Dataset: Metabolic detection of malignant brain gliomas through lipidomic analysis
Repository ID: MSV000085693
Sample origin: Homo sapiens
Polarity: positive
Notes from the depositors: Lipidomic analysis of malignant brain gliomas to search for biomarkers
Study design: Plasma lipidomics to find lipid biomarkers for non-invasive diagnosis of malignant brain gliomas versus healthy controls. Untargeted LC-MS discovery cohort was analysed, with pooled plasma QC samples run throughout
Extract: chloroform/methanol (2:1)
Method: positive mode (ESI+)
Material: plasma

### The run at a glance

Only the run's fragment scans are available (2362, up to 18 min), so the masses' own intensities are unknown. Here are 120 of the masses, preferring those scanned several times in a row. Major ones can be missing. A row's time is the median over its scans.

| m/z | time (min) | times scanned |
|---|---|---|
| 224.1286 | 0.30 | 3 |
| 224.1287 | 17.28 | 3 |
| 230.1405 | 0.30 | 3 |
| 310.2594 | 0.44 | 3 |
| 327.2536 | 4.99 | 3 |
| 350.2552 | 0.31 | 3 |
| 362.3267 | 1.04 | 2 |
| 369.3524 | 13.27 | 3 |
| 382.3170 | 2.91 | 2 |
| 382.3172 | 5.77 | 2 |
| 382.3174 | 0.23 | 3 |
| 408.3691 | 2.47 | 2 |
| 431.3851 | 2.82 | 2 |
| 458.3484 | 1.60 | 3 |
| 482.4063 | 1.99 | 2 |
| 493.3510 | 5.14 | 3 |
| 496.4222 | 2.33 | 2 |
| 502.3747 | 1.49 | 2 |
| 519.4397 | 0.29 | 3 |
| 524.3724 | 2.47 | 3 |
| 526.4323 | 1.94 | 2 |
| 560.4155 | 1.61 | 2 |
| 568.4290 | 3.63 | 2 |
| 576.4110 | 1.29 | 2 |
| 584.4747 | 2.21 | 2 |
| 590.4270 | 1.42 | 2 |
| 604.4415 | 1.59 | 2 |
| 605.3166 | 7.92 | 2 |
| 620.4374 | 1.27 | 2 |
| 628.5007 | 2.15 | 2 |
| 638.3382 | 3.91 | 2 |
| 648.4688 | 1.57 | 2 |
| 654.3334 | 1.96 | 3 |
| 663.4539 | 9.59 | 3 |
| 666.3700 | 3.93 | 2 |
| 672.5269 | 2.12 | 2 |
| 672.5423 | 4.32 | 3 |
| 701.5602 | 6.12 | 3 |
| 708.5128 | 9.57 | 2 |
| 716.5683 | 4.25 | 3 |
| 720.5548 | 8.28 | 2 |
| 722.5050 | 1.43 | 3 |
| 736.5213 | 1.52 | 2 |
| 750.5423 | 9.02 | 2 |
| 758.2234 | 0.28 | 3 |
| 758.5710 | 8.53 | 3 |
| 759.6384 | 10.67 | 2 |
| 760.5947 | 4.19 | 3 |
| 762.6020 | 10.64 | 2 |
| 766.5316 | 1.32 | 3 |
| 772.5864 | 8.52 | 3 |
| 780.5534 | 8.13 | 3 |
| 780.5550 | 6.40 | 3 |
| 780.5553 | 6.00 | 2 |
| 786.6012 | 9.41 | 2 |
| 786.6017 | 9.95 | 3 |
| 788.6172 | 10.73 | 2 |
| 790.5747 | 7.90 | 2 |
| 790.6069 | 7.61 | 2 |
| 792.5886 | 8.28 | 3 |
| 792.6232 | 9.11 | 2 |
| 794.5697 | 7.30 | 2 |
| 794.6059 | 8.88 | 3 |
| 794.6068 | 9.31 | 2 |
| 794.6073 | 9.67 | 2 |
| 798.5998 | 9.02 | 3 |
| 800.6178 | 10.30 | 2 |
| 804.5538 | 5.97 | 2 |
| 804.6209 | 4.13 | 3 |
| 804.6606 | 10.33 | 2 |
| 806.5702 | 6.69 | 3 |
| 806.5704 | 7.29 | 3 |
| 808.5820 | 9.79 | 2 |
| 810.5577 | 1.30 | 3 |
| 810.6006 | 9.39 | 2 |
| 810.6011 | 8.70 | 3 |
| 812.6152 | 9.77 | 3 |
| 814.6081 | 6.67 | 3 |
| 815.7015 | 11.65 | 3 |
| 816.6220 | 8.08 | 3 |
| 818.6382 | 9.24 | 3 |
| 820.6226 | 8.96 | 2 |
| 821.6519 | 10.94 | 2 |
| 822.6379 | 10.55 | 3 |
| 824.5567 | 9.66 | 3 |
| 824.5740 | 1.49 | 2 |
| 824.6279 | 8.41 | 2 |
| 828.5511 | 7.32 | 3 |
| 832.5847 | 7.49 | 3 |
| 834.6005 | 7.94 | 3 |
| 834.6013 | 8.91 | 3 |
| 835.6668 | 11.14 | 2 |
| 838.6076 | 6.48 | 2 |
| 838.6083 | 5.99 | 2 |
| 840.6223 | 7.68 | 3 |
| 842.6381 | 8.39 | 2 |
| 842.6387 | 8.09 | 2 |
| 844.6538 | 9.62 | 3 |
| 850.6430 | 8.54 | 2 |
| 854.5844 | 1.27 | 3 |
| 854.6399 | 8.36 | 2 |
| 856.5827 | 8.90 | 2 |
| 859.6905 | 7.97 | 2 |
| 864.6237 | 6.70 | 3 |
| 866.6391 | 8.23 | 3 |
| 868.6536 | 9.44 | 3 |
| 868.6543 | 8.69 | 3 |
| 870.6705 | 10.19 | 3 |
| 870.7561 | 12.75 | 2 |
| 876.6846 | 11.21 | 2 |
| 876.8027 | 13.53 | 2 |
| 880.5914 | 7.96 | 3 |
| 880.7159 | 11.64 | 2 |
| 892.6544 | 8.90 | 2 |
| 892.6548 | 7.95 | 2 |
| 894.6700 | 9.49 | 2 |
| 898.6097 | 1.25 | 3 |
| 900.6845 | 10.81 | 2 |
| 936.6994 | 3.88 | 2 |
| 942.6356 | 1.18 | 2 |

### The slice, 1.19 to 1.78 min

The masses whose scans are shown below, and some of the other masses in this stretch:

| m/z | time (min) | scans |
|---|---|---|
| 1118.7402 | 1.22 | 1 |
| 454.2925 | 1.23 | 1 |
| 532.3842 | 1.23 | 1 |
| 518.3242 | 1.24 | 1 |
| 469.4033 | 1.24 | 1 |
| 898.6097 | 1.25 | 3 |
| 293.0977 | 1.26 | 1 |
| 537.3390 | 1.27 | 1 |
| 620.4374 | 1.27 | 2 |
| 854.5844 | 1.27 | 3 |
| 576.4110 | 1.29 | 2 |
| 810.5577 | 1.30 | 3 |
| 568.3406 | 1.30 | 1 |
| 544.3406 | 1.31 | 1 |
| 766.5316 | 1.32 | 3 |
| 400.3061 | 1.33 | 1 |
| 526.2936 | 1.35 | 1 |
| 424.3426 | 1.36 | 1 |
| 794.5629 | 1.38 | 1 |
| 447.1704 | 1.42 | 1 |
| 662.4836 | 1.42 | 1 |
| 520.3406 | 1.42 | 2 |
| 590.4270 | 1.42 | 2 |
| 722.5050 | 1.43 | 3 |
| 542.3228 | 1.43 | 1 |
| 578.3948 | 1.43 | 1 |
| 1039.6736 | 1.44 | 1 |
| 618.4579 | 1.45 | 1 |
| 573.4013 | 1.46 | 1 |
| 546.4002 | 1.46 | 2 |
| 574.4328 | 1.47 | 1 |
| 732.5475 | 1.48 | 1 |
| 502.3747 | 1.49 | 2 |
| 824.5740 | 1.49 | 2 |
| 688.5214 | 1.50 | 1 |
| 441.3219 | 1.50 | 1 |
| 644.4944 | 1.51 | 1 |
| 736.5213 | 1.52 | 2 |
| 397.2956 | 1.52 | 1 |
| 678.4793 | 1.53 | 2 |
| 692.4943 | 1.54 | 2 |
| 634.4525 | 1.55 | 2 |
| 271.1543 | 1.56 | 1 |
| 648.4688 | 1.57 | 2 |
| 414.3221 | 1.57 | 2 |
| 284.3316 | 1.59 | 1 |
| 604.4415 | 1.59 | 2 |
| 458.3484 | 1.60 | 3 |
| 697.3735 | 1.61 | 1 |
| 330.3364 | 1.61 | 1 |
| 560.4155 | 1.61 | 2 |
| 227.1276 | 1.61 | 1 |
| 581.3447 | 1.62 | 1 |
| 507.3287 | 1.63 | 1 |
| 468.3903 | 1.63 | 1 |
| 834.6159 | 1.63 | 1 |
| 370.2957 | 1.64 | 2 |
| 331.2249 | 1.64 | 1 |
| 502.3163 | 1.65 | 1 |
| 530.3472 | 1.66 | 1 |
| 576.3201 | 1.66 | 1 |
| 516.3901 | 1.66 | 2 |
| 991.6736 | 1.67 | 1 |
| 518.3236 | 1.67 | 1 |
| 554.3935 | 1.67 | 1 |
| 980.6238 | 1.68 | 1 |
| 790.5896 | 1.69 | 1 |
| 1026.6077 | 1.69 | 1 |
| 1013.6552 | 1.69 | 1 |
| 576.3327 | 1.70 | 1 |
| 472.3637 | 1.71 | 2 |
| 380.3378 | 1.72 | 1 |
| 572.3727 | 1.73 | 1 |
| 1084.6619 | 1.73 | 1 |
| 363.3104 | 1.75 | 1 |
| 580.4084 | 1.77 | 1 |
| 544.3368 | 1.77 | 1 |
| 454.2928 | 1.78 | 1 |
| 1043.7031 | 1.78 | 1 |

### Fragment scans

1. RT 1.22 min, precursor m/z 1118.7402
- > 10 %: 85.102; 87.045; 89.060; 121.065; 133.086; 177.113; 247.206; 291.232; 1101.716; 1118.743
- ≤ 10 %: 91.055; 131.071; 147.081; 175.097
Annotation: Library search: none. No formula scored well. Precursor loses NH3 to 1101.716. By mass alone: 91.055 C7H7+, 89.060 C4H9O2+, 87.045 C4H7O2+, 85.102 C6H13+. Possible markers: 89.060 (polyethylene glycol unit).

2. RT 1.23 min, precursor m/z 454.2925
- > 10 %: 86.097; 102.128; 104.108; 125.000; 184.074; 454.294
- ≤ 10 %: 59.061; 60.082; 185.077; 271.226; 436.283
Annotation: Fragments are those of a lysophosphatidylcholine. Mass fits LPC 13:0, C21H44NO7P, as [M+H]+. Branching and the place of the chain on the backbone are not determined.
Annotated peaks:
60.082: C3H10N+
86.097: C5H12N+
102.128: C6H16N+
104.108: C5H14NO+
125.000: C2H6O4P+
184.074: C5H15NO4P+
436.283: C21H43NO6P+ (loss of H2O)
454.294: C21H45NO7P+ (precursor)

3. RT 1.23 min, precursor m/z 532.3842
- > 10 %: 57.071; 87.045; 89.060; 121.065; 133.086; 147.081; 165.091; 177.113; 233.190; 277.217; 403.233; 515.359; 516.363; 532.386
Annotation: Likely CC(C)(C)CC(C)(C)c1ccc(OCCOCCOCCOCCOCCOCCOCCO)cc1 (C28H50O8, [M+NH4]+). Estimated probability 0.75. Class: Benzene and substituted derivatives.
Annotated peaks:
57.071: C4H9+ from *C(C)(C)C
87.045: C4H7O2+
121.065: C8H9O+
147.081: C10H11O+
165.091: C10H13O2+
233.190: C16H25O+ from *CCOc1ccc(C(C)(C)CC(C)(C)C)cc1
277.217: C18H29O2+ from *CCOCCOc1ccc(C(C)(C)CC(C)(C)C)cc1
403.233: C20H35O8+ from *c1ccc(OCCOCCOCCOCCOCCOCCOCCO)cc1
515.359: C28H51O8+ (loss of NH3)
532.386: C28H54NO8+ (precursor)
Chance of each structure for C28H50O8 [M+NH4]+:
0.75 CC(C)(C)CC(C)(C)c1ccc(OCCOCCOCCOCCOCCOCCOCCO)cc1
0.25 none of these

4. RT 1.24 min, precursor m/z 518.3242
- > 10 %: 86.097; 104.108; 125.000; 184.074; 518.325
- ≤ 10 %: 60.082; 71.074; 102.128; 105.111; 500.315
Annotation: lysophosphatidylcholine; LPC 18:3; C26H48NO7P; [M+H]+.
Annotated peaks:
60.082: C3H10N+
86.097: C5H12N+
104.108: C5H14NO+
125.000: C2H6O4P+
184.074: C5H15NO4P+
500.315: C26H47NO6P+ (loss of H2O)
518.325: C26H49NO7P+ (precursor)

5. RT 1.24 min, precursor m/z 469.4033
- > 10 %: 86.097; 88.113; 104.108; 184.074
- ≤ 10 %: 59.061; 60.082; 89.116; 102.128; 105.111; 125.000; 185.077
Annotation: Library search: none. No formula scored well. By mass alone: 104.108 C5H14NO+, 88.113 C5H14N+, 86.097 C5H12N+. Possible markers: 104.108 (choline).

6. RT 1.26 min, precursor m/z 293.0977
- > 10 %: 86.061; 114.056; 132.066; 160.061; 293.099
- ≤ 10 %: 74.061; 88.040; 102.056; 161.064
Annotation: Putatively EDTA (C10H16N2O8, [M+H]+): O=C(O)CN(CCN(CC(=O)O)CC(=O)O)CC(=O)O Stereochemistry is not determined. Class: Organic acids and derivatives / Carboxylic acids and derivatives.
Annotated peaks:
74.061: C3H8NO+
86.061: C4H8NO+
88.040: C3H6NO2+
102.056: C4H8NO2+
114.056: C5H8NO2+
132.066: C5H10NO3+
160.061: C6H10NO4+ from *CCN(CC(=O)O)CC(=O)O
293.099: C10H17N2O8+ (precursor)

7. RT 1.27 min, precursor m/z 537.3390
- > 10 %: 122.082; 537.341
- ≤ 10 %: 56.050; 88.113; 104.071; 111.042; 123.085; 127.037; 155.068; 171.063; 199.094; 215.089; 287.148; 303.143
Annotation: Appears at about the same time as scan 3, and together they fit one molecule, C28H50O8, as [M+NH4]+ there and [M+Na]+ here. So this ion is probably C28H50NaO8+.

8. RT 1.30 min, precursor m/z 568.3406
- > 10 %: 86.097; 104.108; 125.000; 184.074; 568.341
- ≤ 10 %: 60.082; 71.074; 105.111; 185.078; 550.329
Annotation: Lipid: LPC 22:6 (C30H50NO7P, [M+H]+). The chain is known only by its carbons and double bonds.
Annotated peaks:
60.082: C3H10N+
86.097: C5H12N+
104.108: C5H14NO+
125.000: C2H6O4P+
184.074: C5H15NO4P+
568.341: C30H51NO7P+ (precursor)

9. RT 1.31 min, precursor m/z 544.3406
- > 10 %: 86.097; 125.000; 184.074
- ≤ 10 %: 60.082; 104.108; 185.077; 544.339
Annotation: LPC 20:4, C28H50NO7P, [M+H]+; lysophosphatidylcholine by its class-specific fragments. Double-bond position and branching are not determined.
Annotated peaks:
86.097: C5H12N+
125.000: C2H6O4P+
184.074: C5H15NO4P+
544.339: C28H51NO7P+ (precursor)

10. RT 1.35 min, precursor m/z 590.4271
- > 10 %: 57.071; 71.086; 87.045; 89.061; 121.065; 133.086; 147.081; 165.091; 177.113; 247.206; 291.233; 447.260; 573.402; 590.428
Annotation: [M+NH4]+ of C31H56O9; a weak lead is CCCCCCCCCc1ccc(OCCOCCOCCOCCOCCOCCOCCOCCO)cc1 or something close to it. Estimated probability 0.52.
Annotated peaks:
57.071: C4H9+
71.086: C5H11+
87.045: C4H7O2+
121.065: C8H9O+
147.081: C10H11O+
165.091: C10H13O2+
247.206: C17H27O+
291.233: C19H31O2+
447.260: C22H39O9+
573.402: C31H57O9+ (loss of NH3)
590.428: C31H60NO9+ (precursor)
Chance of each structure for C31H56O9 [M+NH4]+:
0.42 CCCCCCCCCc1ccc(OCCOCCOCCOCCOCCOCCOCCOCCO)cc1
0.07 CCCCCCC(C)(C)c1ccc(OCCOCCOCCOCCOCCOCCOCCOCCO)cc1
0.03 CCC(C)CCC(CC)c1ccc(OCCOCCOCCOCCOCCOCCOCCOCCO)cc1
0.48 none of these

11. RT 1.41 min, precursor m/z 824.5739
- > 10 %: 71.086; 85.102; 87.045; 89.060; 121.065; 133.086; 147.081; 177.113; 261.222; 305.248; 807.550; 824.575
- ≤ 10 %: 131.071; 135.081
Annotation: Likely formula C42H78O14 ([M+NH4]+, ion C42H82NO14+). Estimated probability 0.90.
Annotated peaks:
71.086: C5H11+
85.102: C6H13+
87.045: C4H7O2+
89.060: C4H9O2+
121.065: C8H9O+
131.071: C6H11O3+
133.086: C6H13O3+
135.081: C9H11O+
147.081: C10H11O+
177.113: C8H17O4+
261.222: C18H29O+
305.248: C20H33O2+
807.550: C42H79O14+ (loss of NH3)
824.575: C42H82NO14+ (precursor)
Chance of each structure for C42H78O14 [M+NH4]+:
0.13 CCCCCCCCCCc1ccc(OCCOCCOCCOCCOCCOCCOCCOCCOCCOCCOCCOCCOCCO)cc1 (in silico)
0.87 none of these

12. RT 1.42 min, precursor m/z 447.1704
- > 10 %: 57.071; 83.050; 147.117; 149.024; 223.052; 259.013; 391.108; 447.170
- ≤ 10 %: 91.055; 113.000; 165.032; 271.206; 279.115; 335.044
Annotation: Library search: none. Ranked ion formulas (unconfirmed): C20H33O7P2+, score 0.25. Precursor loses C4H8 to 391.108. By mass alone: 147.117 C11H15+, 91.055 C7H7+, 83.050 C5H7O+, 57.071 C4H9+.

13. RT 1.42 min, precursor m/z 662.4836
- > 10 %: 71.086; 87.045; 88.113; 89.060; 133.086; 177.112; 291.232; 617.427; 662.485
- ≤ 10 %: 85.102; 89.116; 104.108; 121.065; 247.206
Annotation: The ion is C35H68NO10+. Estimated probability 0.92. Class: Phenol ethers.
Annotated peaks:
71.086: C5H11+
85.102: C6H13+
87.045: C4H7O2+
121.065: C8H9O+
247.206: C17H27O+
291.232: C19H31O2+
617.427: C33H61O10+ (loss of C2H7N)
662.485: C35H68NO10+ (precursor)

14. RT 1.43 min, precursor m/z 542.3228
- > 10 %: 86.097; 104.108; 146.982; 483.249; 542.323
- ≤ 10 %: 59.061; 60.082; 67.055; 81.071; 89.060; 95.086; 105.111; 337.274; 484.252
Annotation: Likely formula C26H50NO7P ([M+Na]+, ion C26H50NNaO7P+). Estimated probability 0.98. Class: Glycerophospholipids.
Annotated peaks:
86.097: C5H12N+
104.108: C5H14NO+
146.982: C2H5NaO4P+
483.249: C23H41NaO7P+ (loss of C3H9N)
542.323: C26H50NNaO7P+ (precursor)

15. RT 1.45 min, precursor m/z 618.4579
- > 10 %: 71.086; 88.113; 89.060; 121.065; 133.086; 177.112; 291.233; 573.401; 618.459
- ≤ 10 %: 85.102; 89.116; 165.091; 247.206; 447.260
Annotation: The ion is C33H64NO9+. Estimated probability 0.99.
Annotated peaks:
71.086: C5H11+
85.102: C6H13+
121.065: C8H9O+
165.091: C10H13O2+
291.233: C19H31O2+
447.260: C22H39O9+
573.401: C31H57O9+ (loss of C2H7N)
618.459: C33H64NO9+ (precursor)

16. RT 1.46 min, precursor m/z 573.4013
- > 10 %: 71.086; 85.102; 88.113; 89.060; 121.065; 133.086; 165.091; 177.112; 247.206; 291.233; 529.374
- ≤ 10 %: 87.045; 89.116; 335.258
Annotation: Appears at about the same time as scan 10, and together they fit one molecule, C31H56O9, as [M+NH4]+ there and [M+H]+ here. So this ion is probably C31H57O9+.
Annotated peaks:
71.086: C5H11+
85.102: C6H13+
87.045: C4H7O2+
121.065: C8H9O+
165.091: C10H13O2+
247.206: C17H27O+
291.233: C19H31O2+
529.374: C29H53O8+ (loss of C2H4O)
Chance of each structure for C31H56O9 [M+H]+:
0.48 CCCCCCCCCc1ccc(OCCOCCOCCOCCOCCOCCOCCOCCO)cc1
0.03 CCC(C)CCC(CC)c1ccc(OCCOCCOCCOCCOCCOCCOCCOCCO)cc1
0.49 none of these

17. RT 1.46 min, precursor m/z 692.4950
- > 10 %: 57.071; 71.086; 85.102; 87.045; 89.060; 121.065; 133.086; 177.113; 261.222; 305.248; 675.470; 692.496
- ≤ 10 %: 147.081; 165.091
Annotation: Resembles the [M+NH4]+ spectrum of Nonoxynol-9 (CCCCCCCCCc1ccc(OCCOCCOCCOCCOCCOCCOCCOCCOCCO)cc1, m/z 634.4525); the precursor differs by +C3H6O. So [M+NH4]+ of C36H66O11. The scaffold is a hypothesis.
Annotated peaks:
57.071: C4H9+
71.086: C5H11+
85.102: C6H13+
87.045: C4H7O2+
89.060: C4H9O2+
121.065: C8H9O+
133.086: C6H13O3+
147.081: C10H11O+
165.091: C10H13O2+
177.113: C8H17O4+
305.248: C20H33O2+
675.470: C36H67O11+ (loss of NH3)
692.496: C36H70NO11+ (precursor)

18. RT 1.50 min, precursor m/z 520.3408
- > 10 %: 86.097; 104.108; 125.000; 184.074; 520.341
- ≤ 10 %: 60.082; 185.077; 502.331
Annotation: Comes out with scan 14, and the two masses fit one molecule, C26H50NO7P, as [M+Na]+ there and [M+H]+ here. Level 3: LPC 18:2 | C26H50NO7P | [M+H]+.
Annotated peaks:
60.082: C3H10N+
86.097: C5H12N+
104.108: C5H14NO+
125.000: C2H6O4P+
184.074: C5H15NO4P+
502.331: C26H49NO6P+ (loss of H2O)
520.341: C26H51NO7P+ (precursor)

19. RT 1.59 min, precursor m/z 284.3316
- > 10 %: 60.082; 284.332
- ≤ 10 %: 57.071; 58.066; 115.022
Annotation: [M]+ of C19H42N; probably cetrimonium, CCCCCCCCCCCCCCCC[N+](C)(C)C or a near isomer. Estimated probability 0.80. Class: Organonitrogen compounds.
Annotated peaks:
57.071: C4H9+
58.066: C3H8N+
60.082: C3H10N+
284.332: C19H42N+ (precursor)

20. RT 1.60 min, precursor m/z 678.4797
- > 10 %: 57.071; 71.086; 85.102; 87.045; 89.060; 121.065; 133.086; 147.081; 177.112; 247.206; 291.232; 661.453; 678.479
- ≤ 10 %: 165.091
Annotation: [M+NH4]+ of C35H64O11; a weak lead is CCCCCCCCCc1ccc(OCCOCCOCCOCCOCCOCCOCCOCCOCCOCCO)cc1 or something close to it. Estimated probability 0.52.
Annotated peaks:
57.071: C4H9+
71.086: C5H11+
85.102: C6H13+
87.045: C4H7O2+
89.060: C4H9O2+
121.065: C8H9O+
133.086: C6H13O3+
147.081: C10H11O+
165.091: C10H13O2+
177.112: C8H17O4+
247.206: C17H27O+
291.232: C19H31O2+
661.453: C35H65O11+ (loss of NH3)
678.479: C35H68NO11+ (precursor)
Chance of each structure for C35H64O11 [M+NH4]+:
0.17 CCCCCCCCCc1ccc(OCCOCCOCCOCCOCCOCCOCCOCCOCCOCCO)cc1
0.14 CCCCCCC(C)(C)c1ccc(OCCOCCOCCOCCOCCOCCOCCOCCOCCOCCO)cc1
0.06 CC(C)CC(C)CC(C)c1ccc(OCCOCCOCCOCCOCCOCCOCCOCCOCCOCCO)cc1
0.63 none of these

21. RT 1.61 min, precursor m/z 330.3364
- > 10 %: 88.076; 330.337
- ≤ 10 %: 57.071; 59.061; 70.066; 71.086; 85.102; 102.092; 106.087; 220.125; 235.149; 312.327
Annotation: The ion is C20H44NO2+. Estimated probability 1.00.
Annotated peaks:
57.071: C4H9+
71.086: C5H11+
85.102: C6H13+
312.327: C20H42NO+ (loss of H2O)
330.337: C20H44NO2+ (precursor)

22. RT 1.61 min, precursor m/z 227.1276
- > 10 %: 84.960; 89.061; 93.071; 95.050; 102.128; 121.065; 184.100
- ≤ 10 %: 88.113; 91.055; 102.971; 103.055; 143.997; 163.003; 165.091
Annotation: [M+H]+ of C12H18O4; best candidate, uncertain: 2-[2-(2-phenoxyethoxy)ethoxy]ethanol, OCCOCCOCCOc1ccccc1. Estimated probability 0.55.
Annotated peaks:
89.061: C4H9O2+
91.055: C7H7+
93.071: C7H9+
95.050: C6H7O+
103.055: C8H7+
121.065: C8H9O+
165.091: C10H13O2+ (loss of C2H6O2)
Chance of each structure for C12H18O4 [M+H]+:
0.55 2-[2-(2-phenoxyethoxy)ethoxy]ethanol, OCCOCCOCCOc1ccccc1
0.45 none of these

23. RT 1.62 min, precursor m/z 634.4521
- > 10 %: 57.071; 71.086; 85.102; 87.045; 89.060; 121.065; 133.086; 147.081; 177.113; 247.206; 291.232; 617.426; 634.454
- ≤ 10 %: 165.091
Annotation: The ion is C33H64NO10+. Estimated probability 1.00.
Annotated peaks:
57.071: C4H9+
71.086: C5H11+
85.102: C6H13+
87.045: C4H7O2+
89.060: C4H9O2+
121.065: C8H9O+
133.086: C6H13O3+
147.081: C10H11O+
165.091: C10H13O2+
177.113: C8H17O4+
247.206: C17H27O+
291.232: C19H31O2+
617.426: C33H61O10+ (loss of NH3)
634.454: C33H64NO10+ (precursor)

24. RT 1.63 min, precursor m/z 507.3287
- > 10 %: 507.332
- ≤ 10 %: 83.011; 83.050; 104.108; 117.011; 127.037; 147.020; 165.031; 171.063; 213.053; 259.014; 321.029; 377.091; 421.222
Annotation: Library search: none. No formula scored well. By mass alone: 104.108 C5H14NO+, 83.050 C5H7O+. Possible markers: 104.108 (choline).

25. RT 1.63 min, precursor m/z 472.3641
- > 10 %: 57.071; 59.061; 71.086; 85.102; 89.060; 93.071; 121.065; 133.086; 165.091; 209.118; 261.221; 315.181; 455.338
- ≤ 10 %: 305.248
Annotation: Likely formula C26H46O6 ([M+NH4]+, ion C26H50NO6+). Estimated probability 0.74.
Annotated peaks:
57.071: C4H9+
71.086: C5H11+
85.102: C6H13+
93.071: C7H9+
121.065: C8H9O+
165.091: C10H13O2+
209.118: C12H17O3+
315.181: C16H27O6+
455.338: C26H47O6+ (loss of NH3)

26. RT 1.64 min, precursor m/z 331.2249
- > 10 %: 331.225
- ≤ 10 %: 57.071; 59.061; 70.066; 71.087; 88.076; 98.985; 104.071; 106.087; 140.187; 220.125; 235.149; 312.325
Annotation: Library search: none. No formula scored well. By mass alone: 106.087 C4H12NO2+, 104.071 C4H10NO2+, 88.076 C4H10NO+, 71.087 C5H11+, 70.066 C4H8N+, 59.061 C2H7N2+, 57.071 C4H9+. Possible markers: 70.066 (proline immonium).

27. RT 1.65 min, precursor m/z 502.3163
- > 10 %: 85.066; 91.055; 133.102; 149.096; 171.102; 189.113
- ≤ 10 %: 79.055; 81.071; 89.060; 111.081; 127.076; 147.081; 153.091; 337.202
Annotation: Level 3: C29H40O6 | [M+NH4]+ | c1cc(C2OC(C(O)CO)C3OC(c4ccc(CCC)cc4)OC(CCC)C3O2)ccc1CCC or isomer. Class: Benzene and substituted derivatives.
Annotated peaks:
79.055: C6H7+
85.066: C5H9O+
91.055: C7H7+
133.102: C10H13+
147.081: C10H11O+
149.096: C10H13O+
153.091: C9H13O2+
171.102: C9H15O3+
189.113: C9H17O4+

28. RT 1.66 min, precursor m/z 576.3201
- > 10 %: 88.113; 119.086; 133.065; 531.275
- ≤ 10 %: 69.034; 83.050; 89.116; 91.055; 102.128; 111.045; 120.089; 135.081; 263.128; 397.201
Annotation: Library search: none. No formula scored well. By mass alone: 119.086 C9H11+, 102.128 C6H16N+, 88.113 C5H14N+.

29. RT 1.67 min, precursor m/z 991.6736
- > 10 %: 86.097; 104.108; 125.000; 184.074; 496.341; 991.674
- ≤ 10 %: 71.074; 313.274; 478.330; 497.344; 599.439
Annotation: The ion is C48H101N2O14P2+. Estimated probability 0.98. Class: Glycerophospholipids.
Annotated peaks:
86.097: C5H12N+
104.108: C5H14NO+
125.000: C2H6O4P+
184.074: C5H15NO4P+
478.330: C24H49NO6P+
991.674: C48H101N2O14P2+ (precursor)

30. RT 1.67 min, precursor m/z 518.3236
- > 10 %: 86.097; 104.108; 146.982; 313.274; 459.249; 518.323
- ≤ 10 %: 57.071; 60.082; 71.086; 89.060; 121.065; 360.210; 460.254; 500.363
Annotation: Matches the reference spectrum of LPC 16:0: C24H50NO7P, ion [M+Na]+. Branching and the place of the chain on the backbone are not determined.
Annotated peaks:
57.071: C4H9+
60.082: C3H10N+
71.086: C5H11+
86.097: C5H12N+
104.108: C5H14NO+
146.982: C2H5NaO4P+
313.274: C19H37O3+
459.249: C21H41NaO7P+ (loss of C3H9N)
518.323: C24H50NNaO7P+ (precursor)

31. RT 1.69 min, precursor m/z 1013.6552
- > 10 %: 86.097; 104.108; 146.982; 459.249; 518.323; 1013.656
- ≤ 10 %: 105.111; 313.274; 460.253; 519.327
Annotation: Appears at about the same time as scan 30, and the two masses fit one molecule, C24H50NO7P, as [M+Na]+ there and [2M+Na]+ here. So this ion is probably C48H100N2NaO14P2+.
Annotated peaks:
86.097: C5H12N+
104.108: C5H14NO+
146.982: C2H5NaO4P+
313.274: C19H37O3+
1013.656: C48H100N2NaO14P2+ (precursor)

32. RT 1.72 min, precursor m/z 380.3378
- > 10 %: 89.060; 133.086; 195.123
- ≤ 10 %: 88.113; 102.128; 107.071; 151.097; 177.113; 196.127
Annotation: The ion is C20H46NO5+. Estimated probability 0.99. Class: Organooxygen compounds.
Annotated peaks:
107.071: C4H11O3+
151.097: C6H15O4+
195.123: C8H19O5+

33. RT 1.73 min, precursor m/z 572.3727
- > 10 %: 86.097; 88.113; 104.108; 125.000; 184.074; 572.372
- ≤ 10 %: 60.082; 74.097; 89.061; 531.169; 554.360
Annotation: [M+H]+ of LPC 22:4, C30H54NO7P (rule-based lipid annotation).
Annotated peaks:
60.082: C3H10N+
74.097: C4H12N+
86.097: C5H12N+
88.113: C5H14N+
104.108: C5H14NO+
125.000: C2H6O4P+
184.074: C5H15NO4P+
572.372: C30H55NO7P+ (precursor)

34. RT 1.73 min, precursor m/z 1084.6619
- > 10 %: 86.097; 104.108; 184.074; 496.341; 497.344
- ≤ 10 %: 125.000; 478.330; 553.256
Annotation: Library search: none. No formula scored well. By mass alone: 104.108 C5H14NO+, 86.097 C5H12N+. Possible markers: 104.108 (choline).

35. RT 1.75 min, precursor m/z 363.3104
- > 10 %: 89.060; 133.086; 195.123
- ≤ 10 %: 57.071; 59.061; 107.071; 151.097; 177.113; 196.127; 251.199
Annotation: [M+H]+ of C20H42O5; a weak lead is 3,6,9,12-Tetraoxatetracosan-1-ol, CCCCCCCCCCCCOCCOCCOCCOCCO or something close to it. Estimated probability 0.50. Class: Organooxygen compounds.
Annotated peaks:
107.071: C4H11O3+
151.097: C6H15O4+
195.123: C8H19O5+

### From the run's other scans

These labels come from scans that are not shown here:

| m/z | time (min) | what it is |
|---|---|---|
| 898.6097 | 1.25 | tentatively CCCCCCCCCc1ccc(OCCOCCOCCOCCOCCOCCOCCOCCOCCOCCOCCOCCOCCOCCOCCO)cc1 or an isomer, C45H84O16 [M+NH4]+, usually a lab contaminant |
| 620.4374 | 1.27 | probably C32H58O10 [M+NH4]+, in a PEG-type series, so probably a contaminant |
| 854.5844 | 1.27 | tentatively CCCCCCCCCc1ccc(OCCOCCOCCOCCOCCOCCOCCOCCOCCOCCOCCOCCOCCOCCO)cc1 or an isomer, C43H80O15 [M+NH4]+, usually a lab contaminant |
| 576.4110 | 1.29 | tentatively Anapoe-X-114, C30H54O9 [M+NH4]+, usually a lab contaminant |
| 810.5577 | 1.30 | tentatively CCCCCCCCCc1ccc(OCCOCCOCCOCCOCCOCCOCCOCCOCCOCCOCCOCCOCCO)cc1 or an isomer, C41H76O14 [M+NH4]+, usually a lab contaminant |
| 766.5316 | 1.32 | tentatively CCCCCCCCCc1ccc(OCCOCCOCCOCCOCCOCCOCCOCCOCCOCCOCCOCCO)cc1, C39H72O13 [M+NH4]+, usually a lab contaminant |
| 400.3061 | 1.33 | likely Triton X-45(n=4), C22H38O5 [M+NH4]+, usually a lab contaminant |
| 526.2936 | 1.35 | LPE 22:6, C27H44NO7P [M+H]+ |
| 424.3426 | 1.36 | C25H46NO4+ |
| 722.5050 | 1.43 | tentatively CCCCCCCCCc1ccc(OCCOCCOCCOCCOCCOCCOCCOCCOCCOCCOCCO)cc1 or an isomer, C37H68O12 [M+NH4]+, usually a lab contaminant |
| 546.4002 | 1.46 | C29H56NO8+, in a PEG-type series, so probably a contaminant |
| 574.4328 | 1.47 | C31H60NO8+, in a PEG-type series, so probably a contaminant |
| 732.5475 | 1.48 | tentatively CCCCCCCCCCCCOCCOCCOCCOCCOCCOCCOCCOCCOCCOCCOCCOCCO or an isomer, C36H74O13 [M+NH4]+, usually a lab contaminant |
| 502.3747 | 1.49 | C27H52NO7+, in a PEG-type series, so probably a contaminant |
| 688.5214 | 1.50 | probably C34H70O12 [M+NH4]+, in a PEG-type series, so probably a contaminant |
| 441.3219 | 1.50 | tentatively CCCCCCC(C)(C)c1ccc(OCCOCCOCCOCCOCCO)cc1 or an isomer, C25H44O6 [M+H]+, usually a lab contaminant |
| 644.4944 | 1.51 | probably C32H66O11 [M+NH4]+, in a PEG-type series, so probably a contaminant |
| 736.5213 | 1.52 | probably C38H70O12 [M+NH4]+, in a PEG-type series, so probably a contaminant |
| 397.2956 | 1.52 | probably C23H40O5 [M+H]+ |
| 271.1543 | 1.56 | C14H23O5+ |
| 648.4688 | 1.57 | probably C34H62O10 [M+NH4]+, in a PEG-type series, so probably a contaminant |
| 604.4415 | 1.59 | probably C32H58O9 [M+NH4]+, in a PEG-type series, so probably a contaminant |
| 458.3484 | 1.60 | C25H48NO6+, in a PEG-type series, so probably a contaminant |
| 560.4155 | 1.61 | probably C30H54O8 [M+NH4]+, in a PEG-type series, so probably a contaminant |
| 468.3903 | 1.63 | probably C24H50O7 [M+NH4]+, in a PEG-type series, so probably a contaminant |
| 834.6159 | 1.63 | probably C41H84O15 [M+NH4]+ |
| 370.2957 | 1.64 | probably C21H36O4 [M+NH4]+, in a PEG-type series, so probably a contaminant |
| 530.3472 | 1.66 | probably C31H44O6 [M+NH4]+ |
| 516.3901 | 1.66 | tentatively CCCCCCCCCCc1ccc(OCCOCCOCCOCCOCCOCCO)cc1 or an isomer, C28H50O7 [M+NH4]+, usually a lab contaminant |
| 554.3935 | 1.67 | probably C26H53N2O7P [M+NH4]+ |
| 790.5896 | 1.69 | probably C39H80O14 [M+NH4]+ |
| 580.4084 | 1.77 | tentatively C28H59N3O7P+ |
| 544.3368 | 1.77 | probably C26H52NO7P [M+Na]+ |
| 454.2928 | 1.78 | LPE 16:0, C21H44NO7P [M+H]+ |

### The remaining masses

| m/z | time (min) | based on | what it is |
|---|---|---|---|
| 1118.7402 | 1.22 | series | likely a PEG-type polymer or detergent, one of a series with steps of C2H4O |
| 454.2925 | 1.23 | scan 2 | LPC 13:0, C21H44NO7P [M+H]+ |
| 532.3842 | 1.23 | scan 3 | likely CC(C)(C)CC(C)(C)c1ccc(OCCOCCOCCOCCOCCOCCOCCO)cc1, C28H50O8 [M+NH4]+, usually a lab contaminant |
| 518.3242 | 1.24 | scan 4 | LPC 18:3, C26H48NO7P [M+H]+ |
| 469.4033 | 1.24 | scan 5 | unassigned |
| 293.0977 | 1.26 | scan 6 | putatively EDTA, C10H16N2O8 [M+H]+, usually a lab contaminant |
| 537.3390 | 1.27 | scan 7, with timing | probably [M+Na]+ of the molecule that gives 532.3842 (C28H50O8), usually a lab contaminant |
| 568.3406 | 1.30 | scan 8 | LPC 22:6, C30H50NO7P [M+H]+ |
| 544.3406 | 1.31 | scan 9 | LPC 20:4, C28H50NO7P [M+H]+ |
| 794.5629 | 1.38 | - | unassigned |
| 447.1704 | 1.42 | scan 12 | unassigned |
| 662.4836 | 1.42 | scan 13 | C35H68NO10+, in a PEG-type series, so probably a contaminant |
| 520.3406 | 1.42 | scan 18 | LPC 18:2, C26H50NO7P [M+H]+ |
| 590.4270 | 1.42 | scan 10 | tentatively CCCCCCCCCc1ccc(OCCOCCOCCOCCOCCOCCOCCOCCO)cc1 or an isomer, C31H56O9 [M+NH4]+, usually a lab contaminant |
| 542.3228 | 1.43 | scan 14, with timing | probably [M+Na]+ of the molecule that gives 520.3406 (LPC 18:2) |
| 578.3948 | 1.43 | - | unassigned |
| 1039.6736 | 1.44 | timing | probably [2M+H]+ of the molecule that gives 520.3406 (LPC 18:2) |
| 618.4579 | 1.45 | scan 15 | C33H64NO9+, in a PEG-type series, so probably a contaminant |
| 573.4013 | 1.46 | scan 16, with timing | probably [M+H]+ of the molecule that gives 590.4270 (tentatively CCCCCCCCCc1ccc(OCCOCCOCCOCCOCCOCCOCCOCCO)cc1 or an isomer), usually a lab contaminant |
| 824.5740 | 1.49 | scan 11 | probably C42H78O14 [M+NH4]+, in a PEG-type series, so probably a contaminant |
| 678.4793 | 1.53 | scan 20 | tentatively CCCCCCCCCc1ccc(OCCOCCOCCOCCOCCOCCOCCOCCOCCOCCO)cc1 or an isomer, C35H64O11 [M+NH4]+, usually a lab contaminant |
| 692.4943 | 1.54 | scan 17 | probably C36H66O11 [M+NH4]+, in a PEG-type series, so probably a contaminant |
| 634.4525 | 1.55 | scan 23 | C33H64NO10+, in a PEG-type series, so probably a contaminant |
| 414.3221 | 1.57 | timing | probably [M+NH4]+ of the molecule that gives 397.2956 (C23H40O5) |
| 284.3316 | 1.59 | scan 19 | likely cetrimonium or an isomer, C19H42N [M]+, usually a lab contaminant |
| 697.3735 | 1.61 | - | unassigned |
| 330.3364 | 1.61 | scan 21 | C20H44NO2+ |
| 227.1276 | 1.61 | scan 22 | tentatively 2-[2-(2-phenoxyethoxy)ethoxy]ethanol, C12H18O4 [M+H]+, usually a lab contaminant |
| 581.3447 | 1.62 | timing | probably [M+K]+ of the molecule that gives 560.4155 (C30H54O8), in a PEG-type series, so probably a contaminant |
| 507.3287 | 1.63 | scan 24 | unassigned |
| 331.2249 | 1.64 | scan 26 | unassigned |
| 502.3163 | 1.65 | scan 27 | tentatively CCCc1ccc(C2OC(C(O)CO)C3OC(c4ccc(CCC)cc4)OC(CCC)C3O2)cc1 or an isomer, C29H40O6 [M+NH4]+ |
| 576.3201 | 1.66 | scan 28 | unassigned |
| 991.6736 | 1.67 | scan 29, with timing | probably [2M+H]+ of the molecule that gives 518.3236 (putatively LPC 16:0) |
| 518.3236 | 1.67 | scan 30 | putatively LPC 16:0, C24H50NO7P [M+Na]+ |
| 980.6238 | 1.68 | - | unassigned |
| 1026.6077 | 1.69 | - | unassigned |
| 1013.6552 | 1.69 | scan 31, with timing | probably [2M+Na]+ of the molecule that gives 518.3236 (putatively LPC 16:0) |
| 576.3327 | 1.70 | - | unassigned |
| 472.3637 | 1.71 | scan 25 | probably C26H46O6 [M+NH4]+, in a PEG-type series, so probably a contaminant |
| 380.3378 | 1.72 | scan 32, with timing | probably [M+NH4]+ of the molecule that gives 363.3104 (tentatively 3,6,9,12-Tetraoxatetracosan-1-ol or an isomer), usually a lab contaminant |
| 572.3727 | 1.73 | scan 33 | LPC 22:4, C30H54NO7P [M+H]+ |
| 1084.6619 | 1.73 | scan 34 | unassigned |
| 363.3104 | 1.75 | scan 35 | tentatively 3,6,9,12-Tetraoxatetracosan-1-ol or an isomer, C20H42O5 [M+H]+, usually a lab contaminant |
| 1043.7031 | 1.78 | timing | probably [2M+H]+ of the molecule that gives 544.3368 (C26H52NO7P) |

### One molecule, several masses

- At 1.23 min, 2 masses probably come from one molecule, likely CC(C)(C)CC(C)(C)c1ccc(OCCOCCOCCOCCOCCOCCOCCO)cc1 (C28H50O8), usually a lab contaminant: 532.3842 [M+NH4]+ and 537.3390 [M+Na]+.
- At 1.42 min, 3 masses probably come from one molecule, LPC 18:2 (C26H50NO7P): 520.3406 [M+H]+, 542.3228 [M+Na]+ and 1039.6736 [2M+H]+.
- At 1.42 min, 2 masses probably come from one molecule, tentatively CCCCCCCCCc1ccc(OCCOCCOCCOCCOCCOCCOCCOCCO)cc1 or an isomer (C31H56O9), usually a lab contaminant: 590.4270 [M+NH4]+ and 573.4013 [M+H]+.
- At 1.52 min, 2 masses probably come from one molecule, C23H40O5: 397.2956 [M+H]+ and 414.3221 [M+NH4]+.
- At 1.61 min, 2 masses probably come from one molecule, C30H54O8, in a PEG-type series, so probably a contaminant: 560.4155 [M+NH4]+ and 581.3447 [M+K]+.
- At 1.67 min, 3 masses probably come from one molecule, putatively LPC 16:0 (C24H50NO7P): 518.3236 [M+Na]+, 991.6736 [2M+H]+ and 1013.6552 [2M+Na]+.
- At 1.75 min, 2 masses probably come from one molecule, tentatively 3,6,9,12-Tetraoxatetracosan-1-ol or an isomer (C20H42O5), usually a lab contaminant: 363.3104 [M+H]+ and 380.3378 [M+NH4]+.
- At 1.77 min, 2 masses probably come from one molecule, C26H52NO7P: 544.3368 [M+Na]+ and 1043.7031 [2M+H]+.